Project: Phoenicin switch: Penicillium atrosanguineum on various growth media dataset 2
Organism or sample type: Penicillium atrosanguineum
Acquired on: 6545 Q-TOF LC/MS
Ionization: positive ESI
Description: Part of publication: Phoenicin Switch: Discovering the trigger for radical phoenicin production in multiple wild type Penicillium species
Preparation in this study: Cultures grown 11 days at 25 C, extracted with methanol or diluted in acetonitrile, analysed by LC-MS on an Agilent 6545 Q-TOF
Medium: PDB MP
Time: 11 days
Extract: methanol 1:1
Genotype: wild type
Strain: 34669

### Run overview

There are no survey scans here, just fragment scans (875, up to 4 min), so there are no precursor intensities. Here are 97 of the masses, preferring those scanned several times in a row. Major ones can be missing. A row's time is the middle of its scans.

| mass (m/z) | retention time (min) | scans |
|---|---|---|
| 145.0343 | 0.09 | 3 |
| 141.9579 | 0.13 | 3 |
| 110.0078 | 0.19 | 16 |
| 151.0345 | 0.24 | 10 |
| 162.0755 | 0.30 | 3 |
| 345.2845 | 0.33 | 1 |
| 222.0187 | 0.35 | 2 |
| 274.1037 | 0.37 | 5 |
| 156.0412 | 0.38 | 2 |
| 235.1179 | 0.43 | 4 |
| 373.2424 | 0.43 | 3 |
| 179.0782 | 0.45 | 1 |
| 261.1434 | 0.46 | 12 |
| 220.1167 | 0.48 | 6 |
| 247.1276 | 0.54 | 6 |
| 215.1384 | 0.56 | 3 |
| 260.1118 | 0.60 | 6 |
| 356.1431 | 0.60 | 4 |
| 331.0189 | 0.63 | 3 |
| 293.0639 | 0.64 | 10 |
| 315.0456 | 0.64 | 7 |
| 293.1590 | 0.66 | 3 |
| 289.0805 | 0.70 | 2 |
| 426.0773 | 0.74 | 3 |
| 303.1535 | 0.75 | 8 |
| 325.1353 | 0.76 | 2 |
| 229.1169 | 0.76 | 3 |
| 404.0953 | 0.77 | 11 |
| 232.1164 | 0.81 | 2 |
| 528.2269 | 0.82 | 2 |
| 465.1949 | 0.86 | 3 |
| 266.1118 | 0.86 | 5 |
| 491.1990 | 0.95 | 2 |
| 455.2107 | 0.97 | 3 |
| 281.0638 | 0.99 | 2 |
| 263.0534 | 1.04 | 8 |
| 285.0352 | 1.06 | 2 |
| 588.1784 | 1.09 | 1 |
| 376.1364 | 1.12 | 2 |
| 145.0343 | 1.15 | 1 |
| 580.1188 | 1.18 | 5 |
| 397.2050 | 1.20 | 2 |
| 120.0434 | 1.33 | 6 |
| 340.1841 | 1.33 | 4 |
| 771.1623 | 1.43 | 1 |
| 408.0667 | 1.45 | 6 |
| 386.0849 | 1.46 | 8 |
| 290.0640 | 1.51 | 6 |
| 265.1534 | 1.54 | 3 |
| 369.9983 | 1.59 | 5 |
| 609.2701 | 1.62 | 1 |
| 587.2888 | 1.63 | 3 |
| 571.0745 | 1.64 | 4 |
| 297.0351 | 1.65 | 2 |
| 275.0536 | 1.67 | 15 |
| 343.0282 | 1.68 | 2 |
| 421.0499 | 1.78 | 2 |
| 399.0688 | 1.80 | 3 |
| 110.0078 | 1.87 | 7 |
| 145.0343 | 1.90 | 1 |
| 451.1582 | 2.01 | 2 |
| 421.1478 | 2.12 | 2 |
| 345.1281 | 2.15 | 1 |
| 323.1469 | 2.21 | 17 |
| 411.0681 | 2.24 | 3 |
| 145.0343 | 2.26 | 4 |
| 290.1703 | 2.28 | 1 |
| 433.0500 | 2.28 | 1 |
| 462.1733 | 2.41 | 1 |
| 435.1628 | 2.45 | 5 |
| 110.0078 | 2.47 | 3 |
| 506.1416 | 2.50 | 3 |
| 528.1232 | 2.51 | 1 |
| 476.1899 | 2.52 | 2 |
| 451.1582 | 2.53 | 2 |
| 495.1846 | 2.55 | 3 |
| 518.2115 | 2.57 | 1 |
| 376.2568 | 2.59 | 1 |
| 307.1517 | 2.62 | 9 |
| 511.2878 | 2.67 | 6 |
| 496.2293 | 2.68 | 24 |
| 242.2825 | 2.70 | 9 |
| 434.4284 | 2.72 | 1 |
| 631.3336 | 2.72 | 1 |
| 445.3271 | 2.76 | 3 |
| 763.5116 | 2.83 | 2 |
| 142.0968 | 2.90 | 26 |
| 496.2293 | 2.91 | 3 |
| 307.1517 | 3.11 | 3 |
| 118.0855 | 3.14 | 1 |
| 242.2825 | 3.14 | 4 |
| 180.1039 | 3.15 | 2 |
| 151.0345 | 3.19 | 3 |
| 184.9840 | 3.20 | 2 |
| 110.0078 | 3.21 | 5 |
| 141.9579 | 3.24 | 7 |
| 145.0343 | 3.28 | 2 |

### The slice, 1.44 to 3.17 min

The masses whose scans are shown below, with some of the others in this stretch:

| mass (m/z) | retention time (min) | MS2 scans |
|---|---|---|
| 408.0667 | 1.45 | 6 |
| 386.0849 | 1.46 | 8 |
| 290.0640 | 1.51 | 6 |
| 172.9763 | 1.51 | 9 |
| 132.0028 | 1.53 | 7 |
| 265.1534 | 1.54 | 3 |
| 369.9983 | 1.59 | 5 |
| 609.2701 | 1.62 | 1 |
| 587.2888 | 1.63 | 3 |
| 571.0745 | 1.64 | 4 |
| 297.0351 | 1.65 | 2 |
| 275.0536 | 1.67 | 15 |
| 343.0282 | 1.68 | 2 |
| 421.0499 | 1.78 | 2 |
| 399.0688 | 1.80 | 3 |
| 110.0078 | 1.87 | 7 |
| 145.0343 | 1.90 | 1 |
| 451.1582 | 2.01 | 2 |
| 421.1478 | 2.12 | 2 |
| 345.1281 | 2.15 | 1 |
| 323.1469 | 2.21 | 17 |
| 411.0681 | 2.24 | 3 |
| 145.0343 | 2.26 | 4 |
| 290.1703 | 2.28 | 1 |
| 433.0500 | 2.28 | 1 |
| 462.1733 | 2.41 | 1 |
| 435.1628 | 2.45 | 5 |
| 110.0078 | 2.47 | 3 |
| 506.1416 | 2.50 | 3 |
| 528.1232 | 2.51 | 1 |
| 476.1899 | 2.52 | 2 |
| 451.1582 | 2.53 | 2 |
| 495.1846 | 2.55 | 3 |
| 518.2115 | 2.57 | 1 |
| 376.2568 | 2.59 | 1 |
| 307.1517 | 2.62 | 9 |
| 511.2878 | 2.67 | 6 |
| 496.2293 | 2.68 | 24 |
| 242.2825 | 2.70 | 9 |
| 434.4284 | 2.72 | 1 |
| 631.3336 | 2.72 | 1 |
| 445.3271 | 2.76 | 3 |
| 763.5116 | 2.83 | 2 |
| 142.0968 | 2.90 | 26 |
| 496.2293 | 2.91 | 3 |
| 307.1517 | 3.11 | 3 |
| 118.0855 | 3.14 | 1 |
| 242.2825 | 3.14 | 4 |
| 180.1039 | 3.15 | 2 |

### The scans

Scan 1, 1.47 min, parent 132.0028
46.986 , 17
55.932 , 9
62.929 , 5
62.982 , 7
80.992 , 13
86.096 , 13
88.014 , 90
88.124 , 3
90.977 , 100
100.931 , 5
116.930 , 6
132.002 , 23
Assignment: Likely inorganic or metal-containing ion. This scan alone may not settle the call. (p = 0.75)

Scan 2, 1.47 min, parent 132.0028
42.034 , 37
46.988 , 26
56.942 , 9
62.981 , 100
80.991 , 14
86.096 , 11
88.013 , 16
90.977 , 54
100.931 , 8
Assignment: Likely inorganic or metal-containing ion. (p = 0.80)

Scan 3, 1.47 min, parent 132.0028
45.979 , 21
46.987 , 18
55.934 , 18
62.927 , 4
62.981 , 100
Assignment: Likely inorganic or metal-containing ion. (p = 0.80)

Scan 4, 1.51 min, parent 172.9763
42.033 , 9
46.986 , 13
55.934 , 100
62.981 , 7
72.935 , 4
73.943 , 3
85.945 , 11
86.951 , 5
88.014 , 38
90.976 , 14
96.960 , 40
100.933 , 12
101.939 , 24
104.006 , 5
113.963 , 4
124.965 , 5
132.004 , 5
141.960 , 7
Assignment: Likely inorganic or metal-containing ion. (p = 0.80)

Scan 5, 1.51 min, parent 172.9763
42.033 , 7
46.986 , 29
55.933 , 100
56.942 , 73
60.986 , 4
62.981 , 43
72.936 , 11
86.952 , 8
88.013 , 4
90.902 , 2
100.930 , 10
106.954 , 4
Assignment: Likely inorganic or metal-containing ion. (p = 0.80)

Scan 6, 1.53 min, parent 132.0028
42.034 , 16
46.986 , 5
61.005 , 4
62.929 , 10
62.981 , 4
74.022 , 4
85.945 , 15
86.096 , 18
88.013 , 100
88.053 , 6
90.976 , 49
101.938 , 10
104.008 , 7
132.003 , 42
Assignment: Likely salt cluster ion: C3H4NO2Na2+. This scan alone may not settle the call. (p = 0.95)

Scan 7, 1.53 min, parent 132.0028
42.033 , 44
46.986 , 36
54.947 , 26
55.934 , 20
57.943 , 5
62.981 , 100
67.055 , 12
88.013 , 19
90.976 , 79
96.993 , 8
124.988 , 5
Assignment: Likely inorganic or metal-containing ion. (p = 0.80)

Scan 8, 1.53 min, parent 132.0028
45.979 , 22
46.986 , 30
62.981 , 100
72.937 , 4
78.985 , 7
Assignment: Likely inorganic or metal-containing ion. (p = 0.80)

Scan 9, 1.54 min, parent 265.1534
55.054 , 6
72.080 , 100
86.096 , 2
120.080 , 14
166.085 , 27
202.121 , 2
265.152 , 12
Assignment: Likely Valylphenylalanine, CC(C)C(N)C(=O)NC(Cc1ccccc1)C(=O)O or a close isomer (C14H20N2O3, [M+H]+). (p = 0.77) Class: Carboxylic acids and derivatives.

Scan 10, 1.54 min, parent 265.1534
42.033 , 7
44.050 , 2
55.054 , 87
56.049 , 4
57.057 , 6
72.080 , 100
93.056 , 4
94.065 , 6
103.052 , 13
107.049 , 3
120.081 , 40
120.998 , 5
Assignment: Marker ions: 72.080 valine immonium. Valylphenylalanine, C14H20N2O3, [M+H]+, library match (level 2). SMILES CC(C)C(N)C(=O)NC(Cc1ccccc1)C(=O)O

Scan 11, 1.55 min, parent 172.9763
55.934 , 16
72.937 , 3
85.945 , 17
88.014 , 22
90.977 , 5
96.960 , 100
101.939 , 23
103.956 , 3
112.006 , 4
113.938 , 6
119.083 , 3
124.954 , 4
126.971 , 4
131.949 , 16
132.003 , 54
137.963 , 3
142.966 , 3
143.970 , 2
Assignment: Likely inorganic or metal-containing ion. (p = 0.80)

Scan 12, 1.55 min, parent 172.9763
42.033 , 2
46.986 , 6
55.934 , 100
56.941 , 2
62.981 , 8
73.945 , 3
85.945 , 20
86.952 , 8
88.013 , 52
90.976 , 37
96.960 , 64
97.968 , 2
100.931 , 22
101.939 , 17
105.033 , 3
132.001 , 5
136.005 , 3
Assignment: Likely inorganic or metal-containing ion. (p = 0.80)

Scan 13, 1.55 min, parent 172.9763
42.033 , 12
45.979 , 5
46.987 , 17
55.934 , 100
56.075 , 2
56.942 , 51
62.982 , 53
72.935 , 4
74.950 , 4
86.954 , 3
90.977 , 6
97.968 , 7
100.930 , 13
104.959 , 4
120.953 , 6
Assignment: Likely inorganic or metal-containing ion. (p = 0.80)

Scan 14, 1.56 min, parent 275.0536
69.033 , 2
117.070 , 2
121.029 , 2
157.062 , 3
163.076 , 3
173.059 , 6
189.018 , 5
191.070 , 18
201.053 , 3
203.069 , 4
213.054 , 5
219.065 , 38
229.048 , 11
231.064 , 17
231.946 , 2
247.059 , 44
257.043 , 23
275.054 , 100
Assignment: Assigned product ions: 257.043 C14H9O5+, 247.059 C13H11O5+, 231.064 C13H11O4+, 229.048 C13H9O4+, 219.065 C12H11O4+, 191.070 C11H11O3+. Ion C14H11O6+, likely [M+H]+ of C14H10O6; structure open. (p = 0.71).
Ranked candidates for C14H10O6 [M+H]+: 3,4,8,9-tetrahydroxy-1-methylbenzo[c]chromen-6-one, Cc1cc(O)c(O)c2oc(=O)c3cc(O)c(O)cc3c12 (0.06); 3,4,9,10-tetrahydroxy-8-methylbenzo[c]chromen-6-one, Cc1cc2c(=O)oc3c(O)c(O)ccc3c2c(O)c1O (0.04); 1,2,3-trihydroxy-6-methoxyxanthen-9-one, COc1ccc2c(=O)c3c(O)c(O)c(O)cc3oc2c1 (0.04); not listed (0.86)

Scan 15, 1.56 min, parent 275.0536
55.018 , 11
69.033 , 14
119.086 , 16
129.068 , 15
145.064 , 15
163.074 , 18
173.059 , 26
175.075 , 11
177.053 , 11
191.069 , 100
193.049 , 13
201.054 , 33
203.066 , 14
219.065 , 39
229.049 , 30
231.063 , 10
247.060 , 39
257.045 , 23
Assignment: Likely metal adduct ion. (p = 0.63)

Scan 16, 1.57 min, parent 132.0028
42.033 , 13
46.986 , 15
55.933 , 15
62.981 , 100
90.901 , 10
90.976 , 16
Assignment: Likely inorganic or metal-containing ion. (p = 0.80)

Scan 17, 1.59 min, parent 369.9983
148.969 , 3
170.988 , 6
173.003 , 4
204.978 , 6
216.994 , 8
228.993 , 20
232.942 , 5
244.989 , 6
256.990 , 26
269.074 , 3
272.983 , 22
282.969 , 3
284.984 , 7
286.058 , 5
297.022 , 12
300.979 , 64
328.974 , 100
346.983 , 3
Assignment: Likely metal adduct ion. (p = 0.51)

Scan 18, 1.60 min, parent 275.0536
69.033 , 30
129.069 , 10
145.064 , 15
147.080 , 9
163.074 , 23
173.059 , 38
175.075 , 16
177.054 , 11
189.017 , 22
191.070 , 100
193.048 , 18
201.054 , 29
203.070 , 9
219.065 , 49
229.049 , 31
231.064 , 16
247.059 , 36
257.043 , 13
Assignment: Likely metal adduct ion. (p = 0.63)

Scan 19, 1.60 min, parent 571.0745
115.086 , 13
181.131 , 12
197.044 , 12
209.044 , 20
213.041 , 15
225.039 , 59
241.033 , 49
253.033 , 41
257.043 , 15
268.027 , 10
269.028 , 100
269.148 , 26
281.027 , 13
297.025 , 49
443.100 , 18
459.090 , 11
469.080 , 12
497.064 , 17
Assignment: Low-mass fragments fit 115.086 C5H11N2O+.

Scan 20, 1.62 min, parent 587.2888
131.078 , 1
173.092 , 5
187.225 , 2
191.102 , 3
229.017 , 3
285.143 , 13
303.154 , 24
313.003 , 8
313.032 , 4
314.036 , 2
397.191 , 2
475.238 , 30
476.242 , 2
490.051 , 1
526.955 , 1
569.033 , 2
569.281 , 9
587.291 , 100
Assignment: Ion C26H43N4O11+, likely [M+H]+ of C26H42N4O11; structure open. (p = 0.92). Class: Carboxylic acids and derivatives.
Ranked candidates for C26H42N4O11 [M+H]+: CC(=O)NC(CCCN(O)C(=O)C=C(C)CCOC(=O)C(CCCN(O)C(=O)C=C(C)CCO)NC(C)=O)C(=O)O (in silico) (0.21); not listed (0.79)

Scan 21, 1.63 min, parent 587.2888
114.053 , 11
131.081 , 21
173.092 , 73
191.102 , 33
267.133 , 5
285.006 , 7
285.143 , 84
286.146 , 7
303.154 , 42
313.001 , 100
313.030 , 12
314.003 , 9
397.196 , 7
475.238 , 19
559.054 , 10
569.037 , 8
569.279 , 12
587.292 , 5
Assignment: Neutral losses: H2O to 569.279. Peaks explained: 303.154 C13H23N2O6+, 191.102 C7H15N2O4+, 173.092 C7H13N2O3+. Ion C26H43N4O11+, likely [M+H]+ of C26H42N4O11; structure open. (p = 0.91).
Ranked candidates for C26H42N4O11 [M+H]+: CC(=O)NC(CCCN(O)C(=O)C=C(C)CCOC(=O)C(CCCN(O)C(=O)C=C(C)CCO)NC(C)=O)C(=O)O (in silico) (0.22); not listed (0.78)

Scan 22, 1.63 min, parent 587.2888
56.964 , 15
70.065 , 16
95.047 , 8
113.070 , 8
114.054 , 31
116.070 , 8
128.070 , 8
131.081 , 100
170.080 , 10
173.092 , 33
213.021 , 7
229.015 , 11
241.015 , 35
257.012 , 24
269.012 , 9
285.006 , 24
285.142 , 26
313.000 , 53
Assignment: Ion formula C26H43N4O11+; adduct and structure open. This scan alone may not settle the call. (p = 0.94)

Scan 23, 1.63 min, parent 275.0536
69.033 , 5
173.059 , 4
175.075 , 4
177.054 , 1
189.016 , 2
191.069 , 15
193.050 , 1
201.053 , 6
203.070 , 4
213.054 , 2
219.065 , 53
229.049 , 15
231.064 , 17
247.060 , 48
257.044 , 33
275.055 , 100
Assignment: Ion C14H11O6+, likely [M+H]+ of C14H10O6; structure open. (p = 0.71).
Ranked candidates for C14H10O6 [M+H]+: 3,4,8,9-tetrahydroxy-1-methylbenzo[c]chromen-6-one, Cc1cc(O)c(O)c2oc(=O)c3cc(O)c(O)cc3c12 (0.06); 3,4,9,10-tetrahydroxy-8-methylbenzo[c]chromen-6-one, Cc1cc2c(=O)oc3c(O)c(O)ccc3c2c(O)c1O (0.04); 1,2,3-trihydroxy-6-methoxyxanthen-9-one, COc1ccc2c(=O)c3c(O)c(O)c(O)cc3oc2c1 (0.04); not listed (0.86)

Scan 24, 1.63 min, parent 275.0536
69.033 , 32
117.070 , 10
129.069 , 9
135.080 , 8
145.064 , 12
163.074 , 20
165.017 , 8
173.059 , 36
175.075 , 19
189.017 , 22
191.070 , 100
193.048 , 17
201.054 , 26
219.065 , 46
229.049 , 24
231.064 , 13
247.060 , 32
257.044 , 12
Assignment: Likely metal adduct ion. (p = 0.63)

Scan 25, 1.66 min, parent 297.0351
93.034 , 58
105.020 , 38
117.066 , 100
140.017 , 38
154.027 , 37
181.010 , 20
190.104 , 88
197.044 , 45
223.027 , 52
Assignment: Elutes with scan 14, and together they fit one molecule, C14H10O6, as [M+H]+ there and [M+Na]+ here. So this ion is probably C14H10NaO6+.

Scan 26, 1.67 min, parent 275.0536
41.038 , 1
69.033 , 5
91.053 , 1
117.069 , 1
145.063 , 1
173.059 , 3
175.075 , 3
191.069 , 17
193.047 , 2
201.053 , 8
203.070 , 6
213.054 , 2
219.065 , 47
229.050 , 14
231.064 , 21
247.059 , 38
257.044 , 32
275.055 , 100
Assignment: Ion C14H11O6+, likely [M+H]+ of C14H10O6; structure open. (p = 0.71).
Ranked candidates for C14H10O6 [M+H]+: 3,4,8,9-tetrahydroxy-1-methylbenzo[c]chromen-6-one, Cc1cc(O)c(O)c2oc(=O)c3cc(O)c(O)cc3c12 (0.06); 3,4,9,10-tetrahydroxy-8-methylbenzo[c]chromen-6-one, Cc1cc2c(=O)oc3c(O)c(O)ccc3c2c(O)c1O (0.04); 1,2,3-trihydroxy-6-methoxyxanthen-9-one, COc1ccc2c(=O)c3c(O)c(O)c(O)cc3oc2c1 (0.04); not listed (0.86)

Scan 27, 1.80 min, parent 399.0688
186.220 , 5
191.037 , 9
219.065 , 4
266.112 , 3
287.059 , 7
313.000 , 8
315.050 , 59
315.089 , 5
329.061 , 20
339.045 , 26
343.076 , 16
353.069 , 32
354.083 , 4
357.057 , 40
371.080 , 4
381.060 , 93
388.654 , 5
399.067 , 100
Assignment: Ion C20H15O9+, likely [M+H]+ of C20H14O9; structure open. (p = 0.94)

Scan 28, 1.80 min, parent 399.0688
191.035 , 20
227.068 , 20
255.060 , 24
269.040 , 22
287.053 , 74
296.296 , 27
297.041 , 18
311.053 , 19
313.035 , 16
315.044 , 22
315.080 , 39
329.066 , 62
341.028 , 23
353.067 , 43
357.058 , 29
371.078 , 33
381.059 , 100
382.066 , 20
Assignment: Ion C20H15O9+, likely [M+H]+ of C20H14O9; structure open. (p = 0.93)

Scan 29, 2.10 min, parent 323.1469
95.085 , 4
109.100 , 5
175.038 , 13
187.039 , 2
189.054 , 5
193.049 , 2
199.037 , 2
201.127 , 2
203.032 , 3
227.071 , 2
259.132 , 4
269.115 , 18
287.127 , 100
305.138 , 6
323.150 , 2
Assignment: Ion C17H23O6+, likely [M+H]+ of C17H22O6; structure open. (p = 0.93)

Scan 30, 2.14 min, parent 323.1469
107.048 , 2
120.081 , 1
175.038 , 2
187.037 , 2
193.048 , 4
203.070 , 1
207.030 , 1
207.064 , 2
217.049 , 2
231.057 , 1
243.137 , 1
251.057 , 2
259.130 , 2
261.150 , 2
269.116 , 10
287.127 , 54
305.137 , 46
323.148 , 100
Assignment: Assigned product ions: 305.137 C17H21O5+, 287.127 C17H19O4+, 269.116 C17H17O3+. Ion C17H23O6+, likely [M+H]+ of C17H22O6; structure open. (p = 0.87)

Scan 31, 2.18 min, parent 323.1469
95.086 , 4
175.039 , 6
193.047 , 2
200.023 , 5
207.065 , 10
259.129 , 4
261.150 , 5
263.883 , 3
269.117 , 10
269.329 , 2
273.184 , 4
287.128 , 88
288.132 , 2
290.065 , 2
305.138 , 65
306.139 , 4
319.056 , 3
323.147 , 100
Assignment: Ion C17H23O6+, likely [M+H]+ of C17H22O6; structure open. (p = 0.86)

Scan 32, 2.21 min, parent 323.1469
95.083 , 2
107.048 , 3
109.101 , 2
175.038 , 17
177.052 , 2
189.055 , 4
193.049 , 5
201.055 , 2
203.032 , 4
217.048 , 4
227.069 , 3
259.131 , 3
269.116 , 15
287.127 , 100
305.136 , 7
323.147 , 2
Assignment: Ion C17H23O6+, likely [M+H]+ of C17H22O6; structure open. (p = 0.92)

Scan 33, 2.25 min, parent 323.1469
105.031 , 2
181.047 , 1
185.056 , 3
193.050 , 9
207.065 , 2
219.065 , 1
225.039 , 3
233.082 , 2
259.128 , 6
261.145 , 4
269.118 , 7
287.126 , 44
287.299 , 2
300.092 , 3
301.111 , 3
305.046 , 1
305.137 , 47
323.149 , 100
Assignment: Ion C17H23O6+, likely [M+H]+ of C17H22O6; structure open. (p = 0.85)

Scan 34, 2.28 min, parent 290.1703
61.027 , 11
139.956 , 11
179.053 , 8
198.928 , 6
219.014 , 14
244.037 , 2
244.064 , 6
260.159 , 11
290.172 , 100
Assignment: Neutral losses: CH2O to 260.159. Low-mass fragments fit 61.027 C2H5O2+.

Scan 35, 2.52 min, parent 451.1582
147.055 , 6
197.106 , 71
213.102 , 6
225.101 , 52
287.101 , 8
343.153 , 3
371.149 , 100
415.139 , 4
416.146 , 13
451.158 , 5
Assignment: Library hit: CC1(C)C(=O)N2c3ccccc3C(O)(CC(C(=O)O)n3cnc4ccccc4c3=O)C2N1O; C23H22N4O6; [M+H]+. (Diazanaphthalenes)

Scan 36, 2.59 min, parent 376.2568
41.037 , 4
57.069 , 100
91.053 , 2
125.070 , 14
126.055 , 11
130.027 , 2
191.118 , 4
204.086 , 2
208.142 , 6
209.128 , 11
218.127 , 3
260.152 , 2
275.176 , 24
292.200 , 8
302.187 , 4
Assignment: Fragment formulas: 275.176 C16H23N2O2+, 125.070 C6H9N2O+, 57.069 C4H9+. Ion C21H34N3O3+, likely [M+H]+ of C21H33N3O3; structure open. (p = 0.81).
Ranked candidates for C21H33N3O3 [M+H]+: CC(C)(C)C(=O)Nc1cc(NC(=O)C(C)(C)C)cc(NC(=O)C(C)(C)C)c1 (0.27); not listed (0.73)

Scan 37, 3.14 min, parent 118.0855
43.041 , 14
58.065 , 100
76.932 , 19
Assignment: Neutral losses: C2H4O2 to 58.065. Ion formula C5H12NO2+; adduct and structure open. (p = 0.95)

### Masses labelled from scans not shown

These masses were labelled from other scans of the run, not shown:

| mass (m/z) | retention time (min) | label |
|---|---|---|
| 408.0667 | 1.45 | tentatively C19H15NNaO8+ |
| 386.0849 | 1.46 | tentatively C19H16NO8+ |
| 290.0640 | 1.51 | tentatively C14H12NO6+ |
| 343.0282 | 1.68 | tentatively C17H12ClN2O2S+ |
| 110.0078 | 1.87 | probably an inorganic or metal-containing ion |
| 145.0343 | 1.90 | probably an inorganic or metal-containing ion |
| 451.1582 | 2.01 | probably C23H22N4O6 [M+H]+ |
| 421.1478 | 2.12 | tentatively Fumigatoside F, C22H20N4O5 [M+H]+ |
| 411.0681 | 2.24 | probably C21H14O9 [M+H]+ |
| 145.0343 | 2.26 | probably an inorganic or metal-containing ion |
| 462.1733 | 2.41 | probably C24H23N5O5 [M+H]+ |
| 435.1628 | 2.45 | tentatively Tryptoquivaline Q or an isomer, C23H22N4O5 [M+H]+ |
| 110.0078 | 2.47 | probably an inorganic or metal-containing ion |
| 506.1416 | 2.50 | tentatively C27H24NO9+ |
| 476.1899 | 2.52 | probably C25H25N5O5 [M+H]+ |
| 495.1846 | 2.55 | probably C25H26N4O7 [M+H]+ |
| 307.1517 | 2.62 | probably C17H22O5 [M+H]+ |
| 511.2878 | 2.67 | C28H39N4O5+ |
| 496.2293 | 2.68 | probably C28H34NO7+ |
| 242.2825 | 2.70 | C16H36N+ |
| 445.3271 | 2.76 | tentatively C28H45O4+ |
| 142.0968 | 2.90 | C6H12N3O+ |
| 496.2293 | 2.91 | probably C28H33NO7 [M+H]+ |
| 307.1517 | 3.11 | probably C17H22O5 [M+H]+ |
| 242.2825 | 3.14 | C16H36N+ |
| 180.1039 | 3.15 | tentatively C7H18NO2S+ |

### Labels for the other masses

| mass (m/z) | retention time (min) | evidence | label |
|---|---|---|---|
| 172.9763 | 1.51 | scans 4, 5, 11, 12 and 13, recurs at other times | probably an inorganic or metal-containing ion (perhaps background, or a peak's tail) |
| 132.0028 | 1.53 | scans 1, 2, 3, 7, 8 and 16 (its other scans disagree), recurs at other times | probably an inorganic or metal-containing ion (perhaps background, or a peak's tail) |
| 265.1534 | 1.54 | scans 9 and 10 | likely Valylphenylalanine or an isomer, C14H20N2O3 [M+H]+ |
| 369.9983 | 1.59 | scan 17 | probably a metal adduct ion |
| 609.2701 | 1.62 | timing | probably [M+Na]+ of the molecule that gives 587.2888 (C26H42N4O11) |
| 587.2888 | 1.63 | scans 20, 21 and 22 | probably C26H42N4O11 [M+H]+ |
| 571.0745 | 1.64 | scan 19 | unknown |
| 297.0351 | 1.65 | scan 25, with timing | probably [M+Na]+ of the molecule that gives 275.0536 (C14H10O6) |
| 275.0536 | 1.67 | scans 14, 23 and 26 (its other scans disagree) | probably C14H10O6 [M+H]+ |
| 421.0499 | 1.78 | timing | probably [M+Na]+ of the molecule that gives 399.0688 (C20H14O9) |
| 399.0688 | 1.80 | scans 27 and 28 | probably C20H14O9 [M+H]+ |
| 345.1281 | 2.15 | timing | probably [M+Na]+ of the molecule that gives 323.1469 (C17H22O6) |
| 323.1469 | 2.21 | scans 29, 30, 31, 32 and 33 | probably C17H22O6 [M+H]+ |
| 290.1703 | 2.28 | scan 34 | unknown |
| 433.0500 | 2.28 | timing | probably [M+Na]+ of the molecule that gives 411.0681 (C21H14O9) |
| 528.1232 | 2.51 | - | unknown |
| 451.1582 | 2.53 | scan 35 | putatively CC1(C)C(=O)N2c3ccccc3C(O)(CC(C(=O)O)n3cnc4ccccc4c3=O)C2N1O, C23H22N4O6 [M+H]+ |
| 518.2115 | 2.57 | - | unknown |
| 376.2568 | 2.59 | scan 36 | probably C21H33N3O3 [M+H]+ |
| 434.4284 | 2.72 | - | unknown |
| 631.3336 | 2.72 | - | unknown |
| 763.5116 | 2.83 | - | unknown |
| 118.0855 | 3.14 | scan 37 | C5H12NO2+ |

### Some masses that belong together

- At 1.63 min, 2 masses probably come from one molecule, C26H42N4O11: 587.2888 [M+H]+ and 609.2701 [M+Na]+.
- At 1.67 min, 2 masses probably come from one molecule, C14H10O6: 275.0536 [M+H]+ and 297.0351 [M+Na]+.
- At 1.80 min, 2 masses probably come from one molecule, C20H14O9: 399.0688 [M+H]+ and 421.0499 [M+Na]+.
- At 2.21 min, 2 masses probably come from one molecule, C17H22O6: 323.1469 [M+H]+ and 345.1281 [M+Na]+.
- At 2.24 min, 2 masses probably come from one molecule, C21H14O9: 411.0681 [M+H]+ and 433.0500 [M+Na]+.